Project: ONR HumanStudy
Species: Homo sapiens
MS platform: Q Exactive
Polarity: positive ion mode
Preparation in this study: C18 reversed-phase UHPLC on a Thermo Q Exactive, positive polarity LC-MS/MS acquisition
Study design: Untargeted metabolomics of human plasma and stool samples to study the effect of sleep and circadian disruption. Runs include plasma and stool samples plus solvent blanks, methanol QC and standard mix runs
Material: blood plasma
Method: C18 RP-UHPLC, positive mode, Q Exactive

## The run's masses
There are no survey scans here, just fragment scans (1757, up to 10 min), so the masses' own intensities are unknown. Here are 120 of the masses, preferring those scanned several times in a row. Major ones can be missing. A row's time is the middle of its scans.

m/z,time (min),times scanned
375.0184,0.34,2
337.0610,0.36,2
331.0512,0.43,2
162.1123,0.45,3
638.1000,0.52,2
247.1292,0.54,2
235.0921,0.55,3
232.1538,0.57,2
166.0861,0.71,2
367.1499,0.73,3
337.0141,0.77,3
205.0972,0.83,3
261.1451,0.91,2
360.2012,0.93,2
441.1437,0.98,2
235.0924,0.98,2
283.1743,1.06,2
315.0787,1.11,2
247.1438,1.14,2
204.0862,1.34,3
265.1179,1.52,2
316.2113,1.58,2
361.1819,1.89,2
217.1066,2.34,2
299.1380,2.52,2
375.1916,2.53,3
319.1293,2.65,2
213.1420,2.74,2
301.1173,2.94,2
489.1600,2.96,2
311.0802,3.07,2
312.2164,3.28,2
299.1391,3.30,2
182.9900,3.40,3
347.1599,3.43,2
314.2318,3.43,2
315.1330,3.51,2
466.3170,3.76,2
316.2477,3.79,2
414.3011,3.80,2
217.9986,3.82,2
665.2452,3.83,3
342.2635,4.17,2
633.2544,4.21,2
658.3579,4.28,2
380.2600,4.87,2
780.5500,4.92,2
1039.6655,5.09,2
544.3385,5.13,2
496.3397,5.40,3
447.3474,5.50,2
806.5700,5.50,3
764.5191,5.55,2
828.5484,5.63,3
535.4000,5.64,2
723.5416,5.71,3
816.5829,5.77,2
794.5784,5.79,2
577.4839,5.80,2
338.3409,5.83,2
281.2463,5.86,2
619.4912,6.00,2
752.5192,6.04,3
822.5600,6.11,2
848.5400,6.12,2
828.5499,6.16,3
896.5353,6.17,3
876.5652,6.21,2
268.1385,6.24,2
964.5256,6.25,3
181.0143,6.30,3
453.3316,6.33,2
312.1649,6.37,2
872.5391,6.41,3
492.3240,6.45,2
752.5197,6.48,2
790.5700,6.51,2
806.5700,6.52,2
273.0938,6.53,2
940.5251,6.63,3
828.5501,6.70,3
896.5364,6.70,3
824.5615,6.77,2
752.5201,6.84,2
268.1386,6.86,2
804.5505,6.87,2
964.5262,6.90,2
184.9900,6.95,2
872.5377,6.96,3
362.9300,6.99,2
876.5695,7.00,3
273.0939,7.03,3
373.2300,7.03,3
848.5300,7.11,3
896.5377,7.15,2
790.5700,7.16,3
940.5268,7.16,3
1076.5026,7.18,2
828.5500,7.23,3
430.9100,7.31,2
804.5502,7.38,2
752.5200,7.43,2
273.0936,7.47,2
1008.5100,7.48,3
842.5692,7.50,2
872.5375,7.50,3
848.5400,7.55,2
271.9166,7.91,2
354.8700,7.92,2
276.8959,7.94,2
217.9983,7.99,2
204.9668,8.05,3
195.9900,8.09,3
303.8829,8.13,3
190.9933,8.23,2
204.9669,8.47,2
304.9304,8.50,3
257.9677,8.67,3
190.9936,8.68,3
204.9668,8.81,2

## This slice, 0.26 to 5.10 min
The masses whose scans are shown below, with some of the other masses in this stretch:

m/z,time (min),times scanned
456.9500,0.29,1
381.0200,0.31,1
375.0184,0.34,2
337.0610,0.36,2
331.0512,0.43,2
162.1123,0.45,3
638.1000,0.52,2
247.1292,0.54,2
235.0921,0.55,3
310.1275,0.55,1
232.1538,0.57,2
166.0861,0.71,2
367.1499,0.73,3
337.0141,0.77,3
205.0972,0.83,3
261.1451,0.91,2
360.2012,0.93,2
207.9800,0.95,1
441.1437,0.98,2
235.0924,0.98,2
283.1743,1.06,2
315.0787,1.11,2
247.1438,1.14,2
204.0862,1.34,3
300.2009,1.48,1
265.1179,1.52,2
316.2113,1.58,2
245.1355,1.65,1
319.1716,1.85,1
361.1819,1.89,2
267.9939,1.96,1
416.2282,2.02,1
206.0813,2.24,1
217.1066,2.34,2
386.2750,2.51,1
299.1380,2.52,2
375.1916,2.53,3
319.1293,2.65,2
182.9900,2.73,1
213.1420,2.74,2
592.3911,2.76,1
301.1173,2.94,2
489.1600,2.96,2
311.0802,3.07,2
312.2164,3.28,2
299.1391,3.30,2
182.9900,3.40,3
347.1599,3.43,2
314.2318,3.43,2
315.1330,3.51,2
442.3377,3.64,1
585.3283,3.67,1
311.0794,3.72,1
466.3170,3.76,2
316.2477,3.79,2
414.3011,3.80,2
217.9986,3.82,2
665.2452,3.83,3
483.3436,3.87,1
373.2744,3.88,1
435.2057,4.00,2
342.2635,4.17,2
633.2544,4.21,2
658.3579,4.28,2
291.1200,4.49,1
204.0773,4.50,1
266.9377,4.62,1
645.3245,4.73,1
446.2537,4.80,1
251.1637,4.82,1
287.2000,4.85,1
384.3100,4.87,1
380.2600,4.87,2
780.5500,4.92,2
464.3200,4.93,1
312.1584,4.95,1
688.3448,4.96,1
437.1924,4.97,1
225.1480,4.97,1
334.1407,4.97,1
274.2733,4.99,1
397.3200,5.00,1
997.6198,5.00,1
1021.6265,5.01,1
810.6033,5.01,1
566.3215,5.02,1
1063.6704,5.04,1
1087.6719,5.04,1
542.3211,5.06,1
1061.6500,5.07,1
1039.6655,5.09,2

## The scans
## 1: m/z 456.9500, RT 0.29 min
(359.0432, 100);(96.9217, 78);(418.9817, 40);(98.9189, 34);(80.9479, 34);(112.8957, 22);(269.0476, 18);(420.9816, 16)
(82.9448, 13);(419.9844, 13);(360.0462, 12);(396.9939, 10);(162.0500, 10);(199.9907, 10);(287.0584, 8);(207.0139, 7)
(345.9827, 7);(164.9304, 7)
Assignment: Reads as inorganic or metal-containing ion. Confidence 0.80.

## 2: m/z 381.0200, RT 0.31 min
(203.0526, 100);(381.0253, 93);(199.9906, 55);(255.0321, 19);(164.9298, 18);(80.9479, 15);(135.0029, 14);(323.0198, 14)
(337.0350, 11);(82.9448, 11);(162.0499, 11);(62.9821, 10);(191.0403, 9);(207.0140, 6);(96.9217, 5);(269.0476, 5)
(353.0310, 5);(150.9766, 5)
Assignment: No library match. Formula candidates: C15H13N2O6S2+, score 0.20.

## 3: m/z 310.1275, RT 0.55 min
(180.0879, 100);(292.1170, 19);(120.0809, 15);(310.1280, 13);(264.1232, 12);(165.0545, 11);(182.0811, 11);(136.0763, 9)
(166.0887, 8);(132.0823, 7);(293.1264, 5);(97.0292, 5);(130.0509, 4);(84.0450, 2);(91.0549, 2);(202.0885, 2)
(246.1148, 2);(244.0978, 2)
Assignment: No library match. No confident formula. Neutral losses: H2O to 292.1170, CH2O2 to 264.1232. Small ions: 136.0763 C8H10NO+, 120.0809 C8H10N+. Often a marker: 120.0809 (phenylalanine immonium); isomers are possible.

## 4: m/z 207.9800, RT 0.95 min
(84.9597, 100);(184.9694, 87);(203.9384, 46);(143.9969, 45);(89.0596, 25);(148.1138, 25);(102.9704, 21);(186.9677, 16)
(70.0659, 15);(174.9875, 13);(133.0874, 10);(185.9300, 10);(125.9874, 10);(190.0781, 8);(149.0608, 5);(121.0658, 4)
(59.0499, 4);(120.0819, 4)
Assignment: Reads as inorganic or metal-containing ion. Confidence 0.80.

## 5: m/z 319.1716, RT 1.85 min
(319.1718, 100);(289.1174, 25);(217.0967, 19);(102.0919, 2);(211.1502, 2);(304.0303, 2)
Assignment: Ion formula C13H28NaO7+; adduct and structure open. This ion alone may not settle the call.

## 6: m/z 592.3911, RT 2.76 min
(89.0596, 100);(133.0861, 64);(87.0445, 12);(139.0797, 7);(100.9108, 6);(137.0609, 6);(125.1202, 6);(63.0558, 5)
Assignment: Likely formula C26H54O13 ([M+NH4]+, ion C26H58NO13+). Confidence 0.80. Class: Organooxygen compounds.
Peak formulas, by exact mass: 87.0445 C4H7O2+ | 89.0596 C4H9O2+ | 133.0861 C6H13O3+
Possible structures for C26H54O13 [M+NH4]+ (probability): CCOCCOCCOCCOCCOCCOCCOCCOCCOCCOCCOCCOCCO, p=0.16 | OCCOCCOCCOCCOCCOCCCCOCCOCCOCCOCCOCCOCCO, p=0.09 | none of these, p=0.75

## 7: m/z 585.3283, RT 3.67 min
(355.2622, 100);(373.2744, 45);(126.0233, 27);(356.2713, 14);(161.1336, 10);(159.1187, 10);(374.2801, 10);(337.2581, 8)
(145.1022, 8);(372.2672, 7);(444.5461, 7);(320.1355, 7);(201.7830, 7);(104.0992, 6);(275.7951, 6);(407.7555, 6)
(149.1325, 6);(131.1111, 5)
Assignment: [M+H]+ of C30H48O11; probably Cholic acid glucuronide, CC(CCC(=O)O)C1CCC2C3C(O)CC4CC(OC5OC(C(=O)O)C(O)C(O)C5O)CCC4(C)C3CC(O)C12C or a near isomer. Confidence 0.70. Class: Steroids and steroid derivatives.
Peak formulas, by exact mass: 145.1022 C11H13+ | 149.1325 C11H17+ | 337.2581 C17H37O6+ | 355.2622 C24H35O2+ | 356.2713 C24H36O2+• | 373.2744 C24H37O3+

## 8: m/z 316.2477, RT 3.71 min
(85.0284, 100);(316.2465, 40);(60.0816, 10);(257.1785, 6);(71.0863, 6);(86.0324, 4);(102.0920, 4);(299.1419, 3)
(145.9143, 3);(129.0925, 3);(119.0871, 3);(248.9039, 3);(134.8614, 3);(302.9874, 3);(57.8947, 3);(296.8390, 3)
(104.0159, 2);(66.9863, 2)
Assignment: Ion formula C17H34NO4+; adduct and structure open. Confidence 0.98. Class: Fatty Acyls. This scan alone may not settle the call.
Peak formulas, by exact mass: 60.0816 C3H10N+ | 71.0863 C5H11+ | 85.0284 C4H5O2+ | 102.0920 C5H12NO+ | 316.2465 C17H34NO4+ (precursor)

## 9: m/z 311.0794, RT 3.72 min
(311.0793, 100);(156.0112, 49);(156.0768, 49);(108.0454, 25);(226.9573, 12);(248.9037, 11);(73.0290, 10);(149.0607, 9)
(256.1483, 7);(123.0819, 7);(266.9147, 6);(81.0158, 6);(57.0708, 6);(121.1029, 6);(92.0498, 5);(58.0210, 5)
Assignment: Tentatively Sulfadimethoxine, COc1cc(NS(=O)(=O)c2ccc(N)cc2)nc(OC)n1 (C12H14N4O4S, [M+H]+). Confidence 0.53. Class: Benzene and substituted derivatives.
Peak formulas, by exact mass: 57.0708 C4H9+ | 73.0290 C3H5O2+ | 92.0498 C6H6N+ | 108.0454 C6H6NO+ | 149.0607 C9H9O2+ | 156.0112 C6H6NO2S+ | 156.0768 C6H10N3O2+ | 311.0793 C12H15N4O4S+ (precursor)
Possible structures for C12H14N4O4S [M+H]+ (probability): Sulfadimethoxine, COc1cc(NS(=O)(=O)c2ccc(N)cc2)nc(OC)n1, p=0.53 | sulphamoprine, COc1cc(OC)nc(NS(=O)(=O)c2ccc(N)cc2)n1, p=0.26 | Sulfadoxine, COc1ncnc(NS(=O)(=O)c2ccc(N)cc2)c1OC, p=0.09 | none of these, p=0.12

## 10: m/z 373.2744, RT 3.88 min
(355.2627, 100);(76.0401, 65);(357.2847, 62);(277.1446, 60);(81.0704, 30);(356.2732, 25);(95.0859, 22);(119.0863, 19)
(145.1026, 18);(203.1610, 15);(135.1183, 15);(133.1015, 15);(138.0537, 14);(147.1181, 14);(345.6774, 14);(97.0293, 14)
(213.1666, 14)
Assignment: Ion formula C24H37O3+; adduct and structure open.

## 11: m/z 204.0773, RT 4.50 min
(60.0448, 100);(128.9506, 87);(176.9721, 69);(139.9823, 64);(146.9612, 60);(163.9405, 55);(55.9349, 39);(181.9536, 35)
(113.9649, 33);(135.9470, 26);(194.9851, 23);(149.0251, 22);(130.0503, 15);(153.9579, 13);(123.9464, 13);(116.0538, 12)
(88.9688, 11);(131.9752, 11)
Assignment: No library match. No confident formula. Small ions: 60.0448 C2H6NO+.

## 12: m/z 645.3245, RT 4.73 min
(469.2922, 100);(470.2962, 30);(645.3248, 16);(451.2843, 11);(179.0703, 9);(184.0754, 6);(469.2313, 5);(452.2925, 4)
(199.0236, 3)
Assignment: Likely formula C33H50O11 ([M+Na]+, ion C33H50NaO11+). Confidence 0.92. Class: Steroids and steroid derivatives.
Peak formulas, by exact mass: 179.0703 C10H11O3+ | 469.2922 C27H42NaO5+ | 645.3248 C33H50NaO11+ (precursor)

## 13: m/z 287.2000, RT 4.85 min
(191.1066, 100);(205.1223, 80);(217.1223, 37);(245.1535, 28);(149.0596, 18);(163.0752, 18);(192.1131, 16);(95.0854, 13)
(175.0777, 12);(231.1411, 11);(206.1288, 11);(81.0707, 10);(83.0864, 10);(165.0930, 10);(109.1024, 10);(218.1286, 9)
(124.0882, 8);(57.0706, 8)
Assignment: Ion formula C19H27O2+; adduct and structure open. Confidence 0.99. Class: Prenol lipids.
Peak formulas, by exact mass: 57.0706 C4H9+ | 81.0707 C6H9+ | 83.0864 C6H11+ | 95.0854 C7H11+ | 149.0596 C9H9O2+ | 163.0752 C10H11O2+ | 191.1066 C12H15O2+ (C7H12 lost) | 192.1131 C12H16O2+• | 205.1223 C13H17O2+ (C6H10 lost) | 206.1288 C13H18O2+• | 217.1223 C14H17O2+ (C5H10 lost) | 245.1535 C16H21O2+ (C3H6 lost)

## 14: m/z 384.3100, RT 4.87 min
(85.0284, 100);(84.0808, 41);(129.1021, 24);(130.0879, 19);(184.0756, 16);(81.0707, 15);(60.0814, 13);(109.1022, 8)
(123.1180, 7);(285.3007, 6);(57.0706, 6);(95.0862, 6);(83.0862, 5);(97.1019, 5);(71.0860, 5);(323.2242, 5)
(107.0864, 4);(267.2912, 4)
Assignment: Ion formula C22H42NO4+; adduct and structure open. Confidence 1.00. Class: Fatty Acyls.
Peak formulas, by exact mass: 57.0706 C4H9+ | 60.0814 C3H10N+ | 71.0860 C5H11+ | 81.0707 C6H9+ | 83.0862 C6H11+ | 84.0808 C5H10N+ | 85.0284 C4H5O2+ | 95.0862 C7H11+ | 97.1019 C7H13+ | 107.0864 C8H11+ | 109.1022 C8H13+

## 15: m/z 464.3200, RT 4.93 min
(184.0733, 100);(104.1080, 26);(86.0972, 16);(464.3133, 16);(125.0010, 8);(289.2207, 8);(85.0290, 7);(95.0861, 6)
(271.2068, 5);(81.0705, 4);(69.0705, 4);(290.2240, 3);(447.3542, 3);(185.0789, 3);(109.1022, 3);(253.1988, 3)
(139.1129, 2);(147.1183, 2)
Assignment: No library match. No confident formula. Small ions: 104.1080 C5H14NO+, 95.0861 C7H11+, 86.0972 C5H12N+, 85.0290 C4H5O2+. Often a marker: 104.1080 (choline); isomers are possible.

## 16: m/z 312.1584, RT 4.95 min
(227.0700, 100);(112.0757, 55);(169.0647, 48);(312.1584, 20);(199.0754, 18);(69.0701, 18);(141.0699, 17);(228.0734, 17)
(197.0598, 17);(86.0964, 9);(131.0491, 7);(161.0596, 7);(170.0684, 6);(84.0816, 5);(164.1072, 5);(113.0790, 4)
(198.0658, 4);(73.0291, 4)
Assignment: [M+H]+ of C19H21NO3, probably Piperettine, O=C(C=CC=CC=Cc1ccc2c(c1)OCO2)N1CCCCC1. Confidence 0.72. Class: Benzodioxoles.
Peak formulas, by exact mass: 69.0701 C5H9+ | 84.0816 C5H10N+ tetrahydropyridinium (piperidine type) | 86.0964 C5H12N+ from *N1CCCCC1 | 112.0757 C6H10NO+ from *C(=O)N1CCCCC1 | 131.0491 C9H7O+ | 141.0699 C11H9+ | 161.0596 C10H9O2+ | 164.1072 C10H14NO+ from *C=CC=CC(=O)N1CCCCC1 | 169.0647 C12H9O+ | 197.0598 C13H9O2+ | 199.0754 C13H11O2+ from *C=CC=CC=Cc1ccc2c(c1)OCO2 | 227.0700 C14H11O3+ from *C(=O)C=CC=CC=Cc1ccc2c(c1)OCO2 | 312.1584 C19H22NO3+ (precursor)
Possible structures for C19H21NO3 [M+H]+ (probability): Piperettine, O=C(C=CC=CC=Cc1ccc2c(c1)OCO2)N1CCCCC1, p=0.72 | none of these, p=0.28

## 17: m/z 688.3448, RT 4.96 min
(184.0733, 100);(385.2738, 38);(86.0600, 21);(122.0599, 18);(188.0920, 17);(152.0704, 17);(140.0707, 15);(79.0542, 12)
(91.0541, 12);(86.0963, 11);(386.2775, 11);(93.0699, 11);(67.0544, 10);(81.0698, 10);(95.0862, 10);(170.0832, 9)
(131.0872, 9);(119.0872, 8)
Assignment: Likely formula C33H54NO12P ([M+H]+, ion C33H55NO12P+). This scan alone may not settle the call. Confidence 0.78.
Peak formulas, by exact mass: 67.0544 C5H7+ | 79.0542 C6H7+ | 81.0698 C6H9+ | 86.0600 C4H8NO+ | 86.0963 C5H12N+ | 91.0541 C7H7+ | 93.0699 C7H9+ | 95.0862 C7H11+ | 122.0599 C7H8NO+ | 140.0707 C7H10NO2+ | 152.0704 C8H10NO2+ | 184.0733 C5H15NO4P+ | 188.0920 C8H14NO4+
Possible structures for C33H54NO12P [M+H]+ (probability): CCC=CCC=CCC=CCC=CCC=CCC=CCCC(=O)OCC(O)COP(=O)(O)OCCNCC1(O)OCC(O)C(O)C1O, p=0.26 | CCC=CCC=CCC=CCC=CCC=CCC=CCCC(=O)OC(CO)COP(=O)(O)OCCNCC1(O)OCC(O)C(O)C1O, p=0.21 | none of these, p=0.53

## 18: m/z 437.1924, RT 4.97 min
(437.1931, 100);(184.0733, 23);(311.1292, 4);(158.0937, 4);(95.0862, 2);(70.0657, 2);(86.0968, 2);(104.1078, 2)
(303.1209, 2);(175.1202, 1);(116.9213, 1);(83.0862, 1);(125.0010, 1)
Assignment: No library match. Formula candidates: C21H29N2O8+, score 0.19. Small ions: 104.1078 C5H14NO+, 95.0862 C7H11+, 86.0968 C5H12N+, 70.0657 C4H8N+.

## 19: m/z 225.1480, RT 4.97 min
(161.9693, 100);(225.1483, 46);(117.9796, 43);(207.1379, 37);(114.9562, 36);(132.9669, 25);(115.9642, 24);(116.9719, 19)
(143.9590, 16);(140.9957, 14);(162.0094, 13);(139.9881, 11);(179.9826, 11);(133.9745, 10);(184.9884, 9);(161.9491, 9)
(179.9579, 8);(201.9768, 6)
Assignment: Best ion formula, uncertain: C13H21O3+. This spectrum alone may not be enough to confirm it. Much of the strong signal is not assigned to this ion.

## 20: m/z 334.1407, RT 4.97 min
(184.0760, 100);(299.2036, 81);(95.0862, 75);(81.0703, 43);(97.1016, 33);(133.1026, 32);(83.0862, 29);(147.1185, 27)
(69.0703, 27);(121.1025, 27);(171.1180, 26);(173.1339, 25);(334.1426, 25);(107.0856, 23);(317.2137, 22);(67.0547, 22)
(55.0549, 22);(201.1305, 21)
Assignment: Comes out with scan 16, and the two masses fit one molecule, C19H21NO3, as [M+H]+ there and [M+Na]+ here. Going by this scan only: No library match. No confident formula. Small ions: 107.0856 C8H11+, 97.1016 C7H13+, 95.0862 C7H11+, 83.0862 C6H11+, 81.0703 C6H9+, 69.0703 C5H9+, 67.0547 C5H7+, 55.0549 C4H7+.

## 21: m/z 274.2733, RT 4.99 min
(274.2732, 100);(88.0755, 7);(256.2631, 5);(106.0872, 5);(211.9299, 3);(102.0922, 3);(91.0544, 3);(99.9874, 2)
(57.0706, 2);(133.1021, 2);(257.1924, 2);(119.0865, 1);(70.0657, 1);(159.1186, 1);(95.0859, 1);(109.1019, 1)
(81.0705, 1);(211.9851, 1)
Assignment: Ion formula C16H36NO2+; adduct and structure open. Confidence 1.00.
Peak formulas, by exact mass: 57.0706 C4H9+ | 81.0705 C6H9+ | 95.0859 C7H11+ | 109.1019 C8H13+ | 256.2631 C16H34NO+ (H2O lost) | 274.2732 C16H36NO2+ (precursor)

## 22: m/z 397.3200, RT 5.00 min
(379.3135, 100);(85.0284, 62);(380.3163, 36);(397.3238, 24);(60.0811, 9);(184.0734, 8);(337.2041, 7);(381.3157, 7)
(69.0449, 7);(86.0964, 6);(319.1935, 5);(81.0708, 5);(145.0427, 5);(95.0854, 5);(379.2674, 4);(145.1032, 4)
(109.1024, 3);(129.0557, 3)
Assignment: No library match. No confident formula. Small ions: 86.0964 C5H12N+, 85.0284 C4H5O2+, 69.0449 C3H5N2+, 60.0811 C3H10N+. Often a marker: 85.0284 (the acylcarnitine marker); isomers are possible.

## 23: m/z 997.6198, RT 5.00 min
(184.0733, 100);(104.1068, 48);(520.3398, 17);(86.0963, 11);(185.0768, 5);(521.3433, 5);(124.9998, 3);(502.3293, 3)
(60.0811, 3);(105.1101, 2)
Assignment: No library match. No confident formula. Small ions: 104.1068 C5H14NO+, 86.0963 C5H12N+. Often a marker: 104.1068 (choline); isomers are possible.

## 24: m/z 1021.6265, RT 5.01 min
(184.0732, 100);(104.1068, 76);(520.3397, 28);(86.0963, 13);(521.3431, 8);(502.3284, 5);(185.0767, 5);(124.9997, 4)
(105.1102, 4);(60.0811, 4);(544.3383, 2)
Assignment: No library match. No confident formula. Small ions: 104.1068 C5H14NO+, 86.0963 C5H12N+. Often a marker: 104.1068 (choline); isomers are possible.

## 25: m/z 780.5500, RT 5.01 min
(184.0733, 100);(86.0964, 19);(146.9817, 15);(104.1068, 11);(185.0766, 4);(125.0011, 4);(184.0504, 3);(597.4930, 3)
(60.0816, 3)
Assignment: Best ion formula, uncertain: C42H80NNaO8P+. This scan alone may not settle the call. Confidence 0.75.
Peak formulas, by exact mass: 86.0964 C5H12N+ | 104.1068 C5H14NO+ | 146.9817 C2H5NaO4P+

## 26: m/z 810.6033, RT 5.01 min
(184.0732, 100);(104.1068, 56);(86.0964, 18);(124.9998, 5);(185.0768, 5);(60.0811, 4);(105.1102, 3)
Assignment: Lipid: PC 38:4 (C46H84NO8P, [M+H]+). Only the total of carbons and double bonds is known.
Peak formulas, by exact mass: 60.0811 C3H10N+ | 86.0964 C5H12N+ | 104.1068 C5H14NO+ | 124.9998 C2H6O4P+ | 184.0732 C5H15NO4P+

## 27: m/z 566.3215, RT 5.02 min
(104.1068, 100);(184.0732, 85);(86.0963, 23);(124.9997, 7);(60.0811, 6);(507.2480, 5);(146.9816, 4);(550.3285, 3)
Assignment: Likely formula C28H50NO7P ([M+Na]+, ion C28H50NNaO7P+). Confidence 0.97. Class: Glycerophospholipids.
Peak formulas, by exact mass: 60.0811 C3H10N+ | 86.0963 C5H12N+ | 104.1068 C5H14NO+ | 507.2480 C25H41NaO7P+ (C3H9N lost)

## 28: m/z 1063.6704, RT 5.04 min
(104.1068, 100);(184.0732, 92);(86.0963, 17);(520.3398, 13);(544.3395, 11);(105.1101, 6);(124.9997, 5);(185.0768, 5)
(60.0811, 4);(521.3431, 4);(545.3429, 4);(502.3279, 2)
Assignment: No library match. No confident formula. Small ions: 104.1068 C5H14NO+, 86.0963 C5H12N+. Often a marker: 104.1068 (choline); isomers are possible.

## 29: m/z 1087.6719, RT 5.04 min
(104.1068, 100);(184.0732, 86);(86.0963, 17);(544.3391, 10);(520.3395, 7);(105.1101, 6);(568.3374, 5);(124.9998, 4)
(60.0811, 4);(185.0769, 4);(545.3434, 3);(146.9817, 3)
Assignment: Comes out with scan 27, and together they fit one molecule, C28H50NO7P, as [M+Na]+ there and [2M+H]+ here. The ion is then C56H101N2O14P2+.
Peak formulas, by exact mass: 60.0811 C3H10N+ | 86.0963 C5H12N+ | 104.1068 C5H14NO+ | 124.9998 C2H6O4P+ | 184.0732 C5H15NO4P+

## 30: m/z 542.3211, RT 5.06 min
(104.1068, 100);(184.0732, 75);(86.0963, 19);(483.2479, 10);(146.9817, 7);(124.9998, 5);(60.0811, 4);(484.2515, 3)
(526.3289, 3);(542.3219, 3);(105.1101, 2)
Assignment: Likely the lipid LPC 20:5 (C28H48NO7P, [M+H]+). Confidence 0.80.
Peak formulas, by exact mass: 86.0963 C5H12N+ | 104.1068 C5H14NO+ | 124.9998 C2H6O4P+ | 184.0732 C5H15NO4P+ | 483.2479 C25H40O7P+ (C3H9N lost) | 542.3219 C28H49NO7P+ (precursor)

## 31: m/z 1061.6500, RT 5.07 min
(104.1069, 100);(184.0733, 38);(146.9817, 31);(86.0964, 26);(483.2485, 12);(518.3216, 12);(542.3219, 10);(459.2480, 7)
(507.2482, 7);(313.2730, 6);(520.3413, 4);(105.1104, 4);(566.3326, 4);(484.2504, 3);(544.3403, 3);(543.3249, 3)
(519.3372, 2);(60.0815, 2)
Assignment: Best ion formula, uncertain: C52H100N2NaO14P2+. Confidence 0.58.
Peak formulas, by exact mass: 86.0964 C5H12N+ | 104.1069 C5H14NO+ | 146.9817 C2H5NaO4P+

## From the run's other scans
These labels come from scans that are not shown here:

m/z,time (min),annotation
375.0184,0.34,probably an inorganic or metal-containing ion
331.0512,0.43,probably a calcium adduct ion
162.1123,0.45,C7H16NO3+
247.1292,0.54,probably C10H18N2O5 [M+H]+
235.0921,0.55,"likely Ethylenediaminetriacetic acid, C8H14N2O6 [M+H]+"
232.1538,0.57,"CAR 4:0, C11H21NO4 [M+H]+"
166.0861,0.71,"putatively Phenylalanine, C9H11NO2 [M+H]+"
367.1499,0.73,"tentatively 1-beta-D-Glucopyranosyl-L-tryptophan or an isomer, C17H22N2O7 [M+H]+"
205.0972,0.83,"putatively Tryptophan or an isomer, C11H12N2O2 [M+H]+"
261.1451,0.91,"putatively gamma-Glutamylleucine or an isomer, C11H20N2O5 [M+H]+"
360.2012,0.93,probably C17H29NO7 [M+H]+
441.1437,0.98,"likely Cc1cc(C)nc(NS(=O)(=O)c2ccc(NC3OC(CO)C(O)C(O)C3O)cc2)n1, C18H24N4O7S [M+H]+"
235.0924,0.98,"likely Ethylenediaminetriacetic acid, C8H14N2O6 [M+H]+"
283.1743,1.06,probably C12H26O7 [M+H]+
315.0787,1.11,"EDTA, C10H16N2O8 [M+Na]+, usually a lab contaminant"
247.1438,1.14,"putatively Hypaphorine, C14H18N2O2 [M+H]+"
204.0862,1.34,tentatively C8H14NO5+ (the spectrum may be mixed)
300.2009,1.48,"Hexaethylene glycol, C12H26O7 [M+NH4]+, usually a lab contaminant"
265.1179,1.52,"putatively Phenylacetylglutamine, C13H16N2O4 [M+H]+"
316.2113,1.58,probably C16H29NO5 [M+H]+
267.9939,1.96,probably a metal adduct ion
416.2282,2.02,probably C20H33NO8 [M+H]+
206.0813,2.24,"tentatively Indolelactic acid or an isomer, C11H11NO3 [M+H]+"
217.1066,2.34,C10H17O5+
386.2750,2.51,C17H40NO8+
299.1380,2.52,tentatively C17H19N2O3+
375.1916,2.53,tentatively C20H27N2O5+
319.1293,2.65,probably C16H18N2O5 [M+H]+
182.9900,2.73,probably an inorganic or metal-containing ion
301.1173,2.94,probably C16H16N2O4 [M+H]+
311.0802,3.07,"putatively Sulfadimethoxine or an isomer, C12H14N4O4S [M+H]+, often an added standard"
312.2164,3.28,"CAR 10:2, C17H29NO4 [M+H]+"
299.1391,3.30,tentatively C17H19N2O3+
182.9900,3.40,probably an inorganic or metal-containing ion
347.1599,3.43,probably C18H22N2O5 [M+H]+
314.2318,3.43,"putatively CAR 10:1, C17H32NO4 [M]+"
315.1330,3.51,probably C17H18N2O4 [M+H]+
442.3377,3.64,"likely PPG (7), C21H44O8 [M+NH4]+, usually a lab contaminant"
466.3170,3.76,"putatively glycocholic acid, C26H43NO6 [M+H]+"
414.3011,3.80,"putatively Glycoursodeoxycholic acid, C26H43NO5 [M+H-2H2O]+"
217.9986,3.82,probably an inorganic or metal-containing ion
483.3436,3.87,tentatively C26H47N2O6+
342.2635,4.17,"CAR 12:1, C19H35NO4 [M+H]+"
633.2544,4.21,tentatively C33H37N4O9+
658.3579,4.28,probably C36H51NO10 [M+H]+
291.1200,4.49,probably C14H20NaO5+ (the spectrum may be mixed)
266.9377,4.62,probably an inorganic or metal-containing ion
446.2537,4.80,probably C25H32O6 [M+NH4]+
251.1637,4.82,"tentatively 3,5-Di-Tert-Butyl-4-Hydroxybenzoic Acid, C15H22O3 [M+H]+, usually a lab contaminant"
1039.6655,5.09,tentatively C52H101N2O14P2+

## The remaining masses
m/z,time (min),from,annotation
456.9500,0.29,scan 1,probably an inorganic or metal-containing ion
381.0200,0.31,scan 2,unlabelled
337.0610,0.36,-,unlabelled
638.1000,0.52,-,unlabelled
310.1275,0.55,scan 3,unlabelled
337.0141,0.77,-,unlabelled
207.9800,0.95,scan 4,probably an inorganic or metal-containing ion
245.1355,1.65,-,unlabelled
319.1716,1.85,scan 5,probably C13H28NaO7+
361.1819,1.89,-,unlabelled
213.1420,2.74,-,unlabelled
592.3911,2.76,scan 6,probably C26H54O13 [M+NH4]+
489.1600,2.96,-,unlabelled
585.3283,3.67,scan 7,"likely Cholic acid glucuronide or an isomer, C30H48O11 [M+H]+"
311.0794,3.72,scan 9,"tentatively Sulfadimethoxine, C12H14N4O4S [M+H]+, often an added standard"
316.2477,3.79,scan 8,probably C17H34NO4+
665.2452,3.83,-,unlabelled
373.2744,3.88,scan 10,probably C24H37O3+
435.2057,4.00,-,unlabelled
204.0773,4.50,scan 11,unlabelled
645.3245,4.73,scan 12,probably C33H50O11 [M+Na]+
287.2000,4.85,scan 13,C19H27O2+
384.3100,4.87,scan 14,C22H42NO4+
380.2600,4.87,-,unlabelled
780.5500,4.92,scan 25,tentatively C42H80NNaO8P+
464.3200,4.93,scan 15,unlabelled
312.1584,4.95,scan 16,"likely Piperettine, C19H21NO3 [M+H]+"
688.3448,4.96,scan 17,probably C33H54NO12P [M+H]+
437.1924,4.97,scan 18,unlabelled
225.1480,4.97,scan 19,tentatively C13H21O3+ (the spectrum may be mixed)
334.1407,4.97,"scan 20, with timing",probably [M+Na]+ of the molecule that gives 312.1584 (likely Piperettine)
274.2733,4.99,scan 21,C16H36NO2+
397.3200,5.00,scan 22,unlabelled
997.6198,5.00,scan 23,unlabelled
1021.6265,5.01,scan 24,unlabelled
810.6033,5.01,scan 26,"PC 38:4, C46H84NO8P [M+H]+"
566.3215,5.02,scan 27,probably C28H50NO7P [M+Na]+
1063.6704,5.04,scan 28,unlabelled
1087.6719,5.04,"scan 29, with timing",probably [2M+H]+ of the molecule that gives 566.3215 (C28H50NO7P)
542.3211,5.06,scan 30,"likely LPC 20:5, C28H48NO7P [M+H]+"
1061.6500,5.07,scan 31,tentatively C52H100N2NaO14P2+

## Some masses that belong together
- At 4.95 min, 2 masses probably come from one molecule, likely Piperettine (C19H21NO3): 312.1584 [M+H]+ and 334.1407 [M+Na]+.
- At 5.02 min, 2 masses probably come from one molecule, C28H50NO7P: 566.3215 [M+Na]+ and 1087.6719 [2M+H]+.